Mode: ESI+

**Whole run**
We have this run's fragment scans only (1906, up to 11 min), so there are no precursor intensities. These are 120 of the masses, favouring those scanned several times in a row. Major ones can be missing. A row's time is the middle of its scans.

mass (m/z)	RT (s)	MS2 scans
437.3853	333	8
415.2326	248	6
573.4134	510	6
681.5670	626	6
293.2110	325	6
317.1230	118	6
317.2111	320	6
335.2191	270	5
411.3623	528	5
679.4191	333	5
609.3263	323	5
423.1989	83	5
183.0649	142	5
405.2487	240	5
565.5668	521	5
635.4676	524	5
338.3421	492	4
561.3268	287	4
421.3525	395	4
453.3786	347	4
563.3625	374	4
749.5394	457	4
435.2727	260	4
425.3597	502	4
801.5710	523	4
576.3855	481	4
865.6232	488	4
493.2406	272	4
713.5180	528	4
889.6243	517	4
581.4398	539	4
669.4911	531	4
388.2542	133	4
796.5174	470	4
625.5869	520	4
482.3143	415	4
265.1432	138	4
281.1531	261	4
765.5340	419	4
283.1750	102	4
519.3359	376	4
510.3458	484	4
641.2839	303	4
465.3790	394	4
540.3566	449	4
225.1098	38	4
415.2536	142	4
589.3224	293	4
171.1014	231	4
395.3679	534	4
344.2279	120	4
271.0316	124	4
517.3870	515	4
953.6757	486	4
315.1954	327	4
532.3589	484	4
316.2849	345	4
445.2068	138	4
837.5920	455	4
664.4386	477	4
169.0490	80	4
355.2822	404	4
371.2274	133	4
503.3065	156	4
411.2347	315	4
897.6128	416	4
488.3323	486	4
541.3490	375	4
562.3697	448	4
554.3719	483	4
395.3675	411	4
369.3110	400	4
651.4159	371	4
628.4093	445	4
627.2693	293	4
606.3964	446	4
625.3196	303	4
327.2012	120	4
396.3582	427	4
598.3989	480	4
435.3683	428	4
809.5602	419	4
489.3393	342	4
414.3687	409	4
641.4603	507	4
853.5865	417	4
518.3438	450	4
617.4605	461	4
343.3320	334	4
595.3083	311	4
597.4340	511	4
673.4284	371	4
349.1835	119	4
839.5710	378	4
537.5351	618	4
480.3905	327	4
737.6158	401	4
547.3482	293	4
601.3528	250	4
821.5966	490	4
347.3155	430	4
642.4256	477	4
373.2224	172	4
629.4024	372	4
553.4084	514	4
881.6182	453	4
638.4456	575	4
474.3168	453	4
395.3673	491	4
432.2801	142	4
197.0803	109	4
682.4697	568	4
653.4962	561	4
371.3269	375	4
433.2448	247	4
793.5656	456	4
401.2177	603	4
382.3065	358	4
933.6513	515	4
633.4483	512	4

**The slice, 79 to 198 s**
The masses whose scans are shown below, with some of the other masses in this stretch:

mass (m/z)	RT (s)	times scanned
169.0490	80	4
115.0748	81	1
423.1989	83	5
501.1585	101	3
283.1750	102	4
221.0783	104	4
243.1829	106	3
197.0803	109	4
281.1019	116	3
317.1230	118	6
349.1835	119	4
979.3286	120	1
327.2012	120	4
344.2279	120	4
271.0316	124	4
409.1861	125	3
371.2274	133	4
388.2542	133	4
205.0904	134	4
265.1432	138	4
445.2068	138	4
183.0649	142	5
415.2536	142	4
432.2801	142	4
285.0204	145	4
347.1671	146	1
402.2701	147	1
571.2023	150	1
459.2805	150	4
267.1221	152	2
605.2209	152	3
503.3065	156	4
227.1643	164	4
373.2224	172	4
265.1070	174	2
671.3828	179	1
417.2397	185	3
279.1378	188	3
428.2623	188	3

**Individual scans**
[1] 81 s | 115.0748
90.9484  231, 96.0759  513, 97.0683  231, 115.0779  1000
Best ion formula, uncertain: C6H11O2+. Possibly formed in the source.

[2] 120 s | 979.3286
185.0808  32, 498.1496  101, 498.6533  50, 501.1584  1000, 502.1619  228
Composition C40H60NaO26+; not identified further.

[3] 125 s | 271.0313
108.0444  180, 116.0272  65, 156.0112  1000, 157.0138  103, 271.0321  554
Level 2: sulfamethizole | C9H10N4O2S2 | [M+H]+ | Cc1nnc(NS(=O)(=O)c2ccc(N)cc2)s1. Class: Benzenoids / Benzene and substituted derivatives.
Peak formulas, by exact mass:
108.0444 C6H6NO+
116.0272 C3H6N3S+
156.0112 C6H6NO2S+
271.0321 precursor

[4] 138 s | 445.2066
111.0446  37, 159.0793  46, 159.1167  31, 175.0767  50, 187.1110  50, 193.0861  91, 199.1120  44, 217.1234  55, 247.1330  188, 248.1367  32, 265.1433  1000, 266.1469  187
C21H32O10, [M+H]+, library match (level 2). SMILES CC(C=CC1(O)C2(C)COC1(C)CC(OC1OC(CO)C(O)C(O)C1O)C2)=CC(=O)O Isomers are not excluded. Belongs to Lipids and lipid-like molecules / Prenol lipids.
Peak formulas, by exact mass:
111.0446 C6H7O2+
159.0793 C11H11O+
159.1167 C12H15+
187.1110 C13H15O+
193.0861 C11H13O3+
199.1120 C14H15O+
247.1330 C15H19O3+
265.1433 C15H21O4+

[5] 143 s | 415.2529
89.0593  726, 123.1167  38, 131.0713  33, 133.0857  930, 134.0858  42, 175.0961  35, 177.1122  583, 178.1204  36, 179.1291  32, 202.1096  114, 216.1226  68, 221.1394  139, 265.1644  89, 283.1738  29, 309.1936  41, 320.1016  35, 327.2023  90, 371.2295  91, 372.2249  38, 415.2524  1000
[M+H]+ of Nonaethylene glycol (C18H38O10); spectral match. OCCOCCOCCOCCOCCOCCOCCOCCOCCO. Compound class: Organic oxygen compounds / Organooxygen compounds.
Peak formulas, by exact mass:
89.0593 C4H9O2+
133.0857 C6H13O3+
175.0961 C8H15O4+
265.1644 C12H25O6+
283.1738 C12H27O7+
327.2023 C14H31O8+ loss of C4H8O2
415.2524 precursor

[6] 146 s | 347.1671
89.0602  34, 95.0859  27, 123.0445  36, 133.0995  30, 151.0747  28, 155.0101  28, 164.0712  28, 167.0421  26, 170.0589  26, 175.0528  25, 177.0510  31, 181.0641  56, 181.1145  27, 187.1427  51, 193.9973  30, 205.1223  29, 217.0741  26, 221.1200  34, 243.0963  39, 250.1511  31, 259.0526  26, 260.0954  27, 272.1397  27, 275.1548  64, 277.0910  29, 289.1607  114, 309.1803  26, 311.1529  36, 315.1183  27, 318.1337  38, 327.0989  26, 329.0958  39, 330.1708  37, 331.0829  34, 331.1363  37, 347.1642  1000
Fragments with one fitting formula: 123.0445 C7H7O2+, 95.0859 C7H11+, 89.0602 C4H9O2+. Commonly read as 89.0602 (polyethylene glycol unit), though other structures fit.

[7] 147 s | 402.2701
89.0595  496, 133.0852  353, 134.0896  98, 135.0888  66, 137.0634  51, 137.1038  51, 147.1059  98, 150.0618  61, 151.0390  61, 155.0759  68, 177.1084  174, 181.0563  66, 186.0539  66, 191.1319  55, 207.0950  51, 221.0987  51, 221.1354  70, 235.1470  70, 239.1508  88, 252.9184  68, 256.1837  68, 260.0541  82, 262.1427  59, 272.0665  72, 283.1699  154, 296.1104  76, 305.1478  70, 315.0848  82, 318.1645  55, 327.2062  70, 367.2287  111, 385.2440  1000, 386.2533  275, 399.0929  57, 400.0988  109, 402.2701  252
Composition C17H40NO9+; not identified further. Another ion of the same compound would help confirm this.
Peak formulas, by exact mass:
89.0595 C4H9O2+
133.0852 C6H13O3+
151.0390 C8H7O3+
385.2440 C17H37O9+ loss of NH3
402.2701 precursor

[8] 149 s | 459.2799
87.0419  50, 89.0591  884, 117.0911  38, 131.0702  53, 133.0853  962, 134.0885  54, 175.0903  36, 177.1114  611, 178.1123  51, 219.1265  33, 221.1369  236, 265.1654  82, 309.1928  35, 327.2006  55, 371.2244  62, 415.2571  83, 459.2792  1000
Neutral formula C20H42O11 ([M+H]+); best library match decaethylene glycol, SMILES OCCOCCOCCOCCOCCOCCOCCOCCOCCOCCO. (Organic oxygen compounds / Organooxygen compounds).
Peak formulas, by exact mass:
89.0591 C4H9O2+
117.0911 C6H13O2+
131.0702 C6H11O3+
133.0853 C6H13O3+
221.1369 C10H21O5+
327.2006 C14H31O8+
459.2792 precursor

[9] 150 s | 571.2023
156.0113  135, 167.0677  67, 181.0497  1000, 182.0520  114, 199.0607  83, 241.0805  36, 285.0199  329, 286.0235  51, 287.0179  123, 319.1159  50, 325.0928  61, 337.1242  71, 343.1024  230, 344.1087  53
Likely formula C26H34O14 ([M+H]+, ion C26H35O14+). Class: Tannins.
Peak formulas, by exact mass:
181.0497 C9H9O4+
199.0607 C9H11O5+
319.1159 C17H19O6+
343.1024 C15H19O9+

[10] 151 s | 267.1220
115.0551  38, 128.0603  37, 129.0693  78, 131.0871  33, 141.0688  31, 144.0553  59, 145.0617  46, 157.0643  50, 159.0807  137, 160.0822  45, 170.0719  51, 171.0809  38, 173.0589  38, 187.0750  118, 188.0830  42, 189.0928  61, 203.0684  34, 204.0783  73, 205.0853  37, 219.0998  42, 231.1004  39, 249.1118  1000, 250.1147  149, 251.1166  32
Likely formula C14H18O5 ([M+H]+, ion C14H19O5+).
Peak formulas, by exact mass:
129.0693 C10H9+
157.0643 C11H9O+
159.0807 C11H11O+
187.0750 C12H11O2+
249.1118 C14H17O4+ loss of H2O

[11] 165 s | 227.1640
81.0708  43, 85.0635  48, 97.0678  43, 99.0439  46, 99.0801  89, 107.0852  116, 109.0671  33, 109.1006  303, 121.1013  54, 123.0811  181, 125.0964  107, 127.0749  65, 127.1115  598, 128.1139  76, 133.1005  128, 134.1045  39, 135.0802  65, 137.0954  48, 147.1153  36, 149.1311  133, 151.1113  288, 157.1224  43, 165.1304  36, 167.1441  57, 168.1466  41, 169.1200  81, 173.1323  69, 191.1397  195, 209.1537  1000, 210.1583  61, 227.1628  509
Likely formula C13H22O3 ([M+H]+, ion C13H23O3+).
Candidates for C13H22O3 [M+H]+, with the chance of each:
6,6-dimethyl-2,5,10-undecanetrione, CC(=O)CCCC(C)(C)C(=O)CCC(C)=O 19%
not listed 81%
Peak formulas, by exact mass:
99.0439 C5H7O2+
99.0801 C6H11O+
107.0852 C8H11+
109.1006 C8H13+
121.1013 C9H13+
123.0811 C8H11O+
125.0964 C8H13O+
127.0749 C7H11O2+
127.1115 C8H15O+
133.1005 C10H13+
137.0954 C9H13O+ loss of C4H10O2
151.1113 C10H15O+ loss of C3H8O2
157.1224 C9H17O2+ loss of C4H6O
173.1323 C13H17+ loss of 3 H2O
209.1537 C13H21O2+ loss of H2O
227.1628 precursor

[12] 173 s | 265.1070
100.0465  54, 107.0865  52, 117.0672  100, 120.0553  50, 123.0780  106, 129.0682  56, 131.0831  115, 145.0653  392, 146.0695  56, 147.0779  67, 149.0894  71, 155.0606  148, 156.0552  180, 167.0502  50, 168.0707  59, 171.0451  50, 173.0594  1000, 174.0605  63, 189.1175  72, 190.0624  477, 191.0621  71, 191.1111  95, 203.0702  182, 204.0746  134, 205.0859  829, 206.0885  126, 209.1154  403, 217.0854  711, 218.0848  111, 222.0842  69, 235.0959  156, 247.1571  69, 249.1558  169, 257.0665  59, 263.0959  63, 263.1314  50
Composition C14H17O5+; not identified further.
Peak formulas, by exact mass:
145.0653 C10H9O+
173.0594 C11H9O2+ loss of C3H8O3
190.0624 C11H10O3+•
203.0702 C12H11O3+ loss of C2H6O2
205.0859 C12H13O3+ loss of C2H4O2
217.0854 C13H13O3+ loss of CH4O2
235.0959 C13H15O4+ loss of CH2O

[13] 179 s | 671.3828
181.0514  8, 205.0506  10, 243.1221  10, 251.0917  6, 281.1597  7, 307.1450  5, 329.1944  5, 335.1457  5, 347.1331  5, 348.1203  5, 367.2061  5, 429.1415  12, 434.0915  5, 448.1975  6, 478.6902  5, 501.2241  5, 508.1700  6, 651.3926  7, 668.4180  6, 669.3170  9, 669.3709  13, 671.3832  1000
Best ion formula, uncertain: C29H60NaO15+. Another ion of the same compound would help confirm this.

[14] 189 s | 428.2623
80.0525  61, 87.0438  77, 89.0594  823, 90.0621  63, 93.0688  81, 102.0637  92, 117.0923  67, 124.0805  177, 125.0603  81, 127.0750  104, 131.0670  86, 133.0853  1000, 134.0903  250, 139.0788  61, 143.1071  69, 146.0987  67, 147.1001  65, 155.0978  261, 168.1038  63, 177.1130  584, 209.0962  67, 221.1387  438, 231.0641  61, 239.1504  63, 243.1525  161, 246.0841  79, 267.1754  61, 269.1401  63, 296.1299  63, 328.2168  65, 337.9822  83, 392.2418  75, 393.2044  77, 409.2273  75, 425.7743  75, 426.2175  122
Best ion formula, uncertain: C22H38NO7+. A better scan would help confirm this.
Peak formulas, by exact mass:
87.0438 C4H7O2+
89.0594 C4H9O2+
93.0688 C7H9+
125.0603 C7H9O2+
127.0750 C7H11O2+
133.0853 C6H13O3+
143.1071 C8H15O2+
209.0962 C15H13O+
221.1387 C10H21O5+
231.0641 C13H11O4+
392.2418 C22H34NO5+ loss of 2 H2O

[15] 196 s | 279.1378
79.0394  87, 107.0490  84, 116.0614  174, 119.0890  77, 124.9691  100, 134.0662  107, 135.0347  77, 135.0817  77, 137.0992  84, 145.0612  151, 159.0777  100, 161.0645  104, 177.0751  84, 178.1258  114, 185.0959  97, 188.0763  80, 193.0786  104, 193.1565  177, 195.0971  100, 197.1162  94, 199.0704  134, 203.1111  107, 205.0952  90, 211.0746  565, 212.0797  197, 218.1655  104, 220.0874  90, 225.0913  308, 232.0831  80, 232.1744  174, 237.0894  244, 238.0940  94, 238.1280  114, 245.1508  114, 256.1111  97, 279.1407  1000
Precursor loses H2S to 245.1508, C3H6 to 237.0894, C5H8 to 211.0746. Fragments with one fitting formula: 107.0490 C7H7O+, 79.0394 C2H7O3+.

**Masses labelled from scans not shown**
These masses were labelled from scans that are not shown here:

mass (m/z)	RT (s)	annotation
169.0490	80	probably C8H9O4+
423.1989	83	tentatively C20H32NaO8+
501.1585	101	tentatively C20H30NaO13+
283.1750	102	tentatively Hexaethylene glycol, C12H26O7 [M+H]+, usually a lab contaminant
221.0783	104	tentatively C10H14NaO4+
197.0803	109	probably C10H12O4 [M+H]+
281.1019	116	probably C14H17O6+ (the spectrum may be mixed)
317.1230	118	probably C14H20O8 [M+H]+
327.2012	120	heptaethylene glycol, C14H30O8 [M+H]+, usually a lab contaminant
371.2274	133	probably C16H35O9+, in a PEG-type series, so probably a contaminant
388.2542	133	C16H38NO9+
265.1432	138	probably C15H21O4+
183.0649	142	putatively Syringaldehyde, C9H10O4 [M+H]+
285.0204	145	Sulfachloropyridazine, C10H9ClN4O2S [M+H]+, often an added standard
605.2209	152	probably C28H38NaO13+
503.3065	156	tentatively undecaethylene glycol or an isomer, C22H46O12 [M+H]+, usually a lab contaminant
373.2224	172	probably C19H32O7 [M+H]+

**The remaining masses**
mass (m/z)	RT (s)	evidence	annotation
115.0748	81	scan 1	tentatively C6H11O2+
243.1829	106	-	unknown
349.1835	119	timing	probably [M+Na]+ of the molecule that gives 327.2012 (heptaethylene glycol), usually a lab contaminant
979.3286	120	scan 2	C40H60NaO26+
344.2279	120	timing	probably [M+NH4]+ of the molecule that gives 327.2012 (heptaethylene glycol), usually a lab contaminant
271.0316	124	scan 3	putatively sulfamethizole, C9H10N4O2S2 [M+H]+, often an added standard
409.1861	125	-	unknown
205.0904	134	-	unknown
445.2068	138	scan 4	putatively CC(C=CC1(O)C2(C)COC1(C)CC(OC1OC(CO)C(O)C(O)C1O)C2)=CC(=O)O or an isomer, C21H32O10 [M+H]+
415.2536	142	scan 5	putatively Nonaethylene glycol, C18H38O10 [M+H]+, usually a lab contaminant
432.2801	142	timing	probably [M+NH4]+ of the molecule that gives 415.2536 (putatively Nonaethylene glycol), usually a lab contaminant
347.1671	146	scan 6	unknown
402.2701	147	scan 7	probably C17H40NO9+
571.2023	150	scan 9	probably C26H34O14 [M+H]+
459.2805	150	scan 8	putatively decaethylene glycol, C20H42O11 [M+H]+, usually a lab contaminant
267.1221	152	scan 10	probably C14H18O5 [M+H]+
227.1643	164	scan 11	probably C13H22O3 [M+H]+
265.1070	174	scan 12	C14H17O5+
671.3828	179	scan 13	tentatively C29H60NaO15+
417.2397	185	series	probably a PEG-type polymer or detergent, one of a series 44.026 Da apart in neutral mass
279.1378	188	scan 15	unknown
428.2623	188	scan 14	tentatively C22H38NO7+, in a PEG-type series, so probably a contaminant

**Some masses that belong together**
- At 120 s, 3 masses probably come from one molecule, heptaethylene glycol (C14H30O8), usually a lab contaminant: 327.2012 [M+H]+, 349.1835 [M+Na]+ and 344.2279 [M+NH4]+.
- At 142 s, 2 masses probably come from one molecule, putatively Nonaethylene glycol (C18H38O10), usually a lab contaminant: 415.2536 [M+H]+ and 432.2801 [M+NH4]+.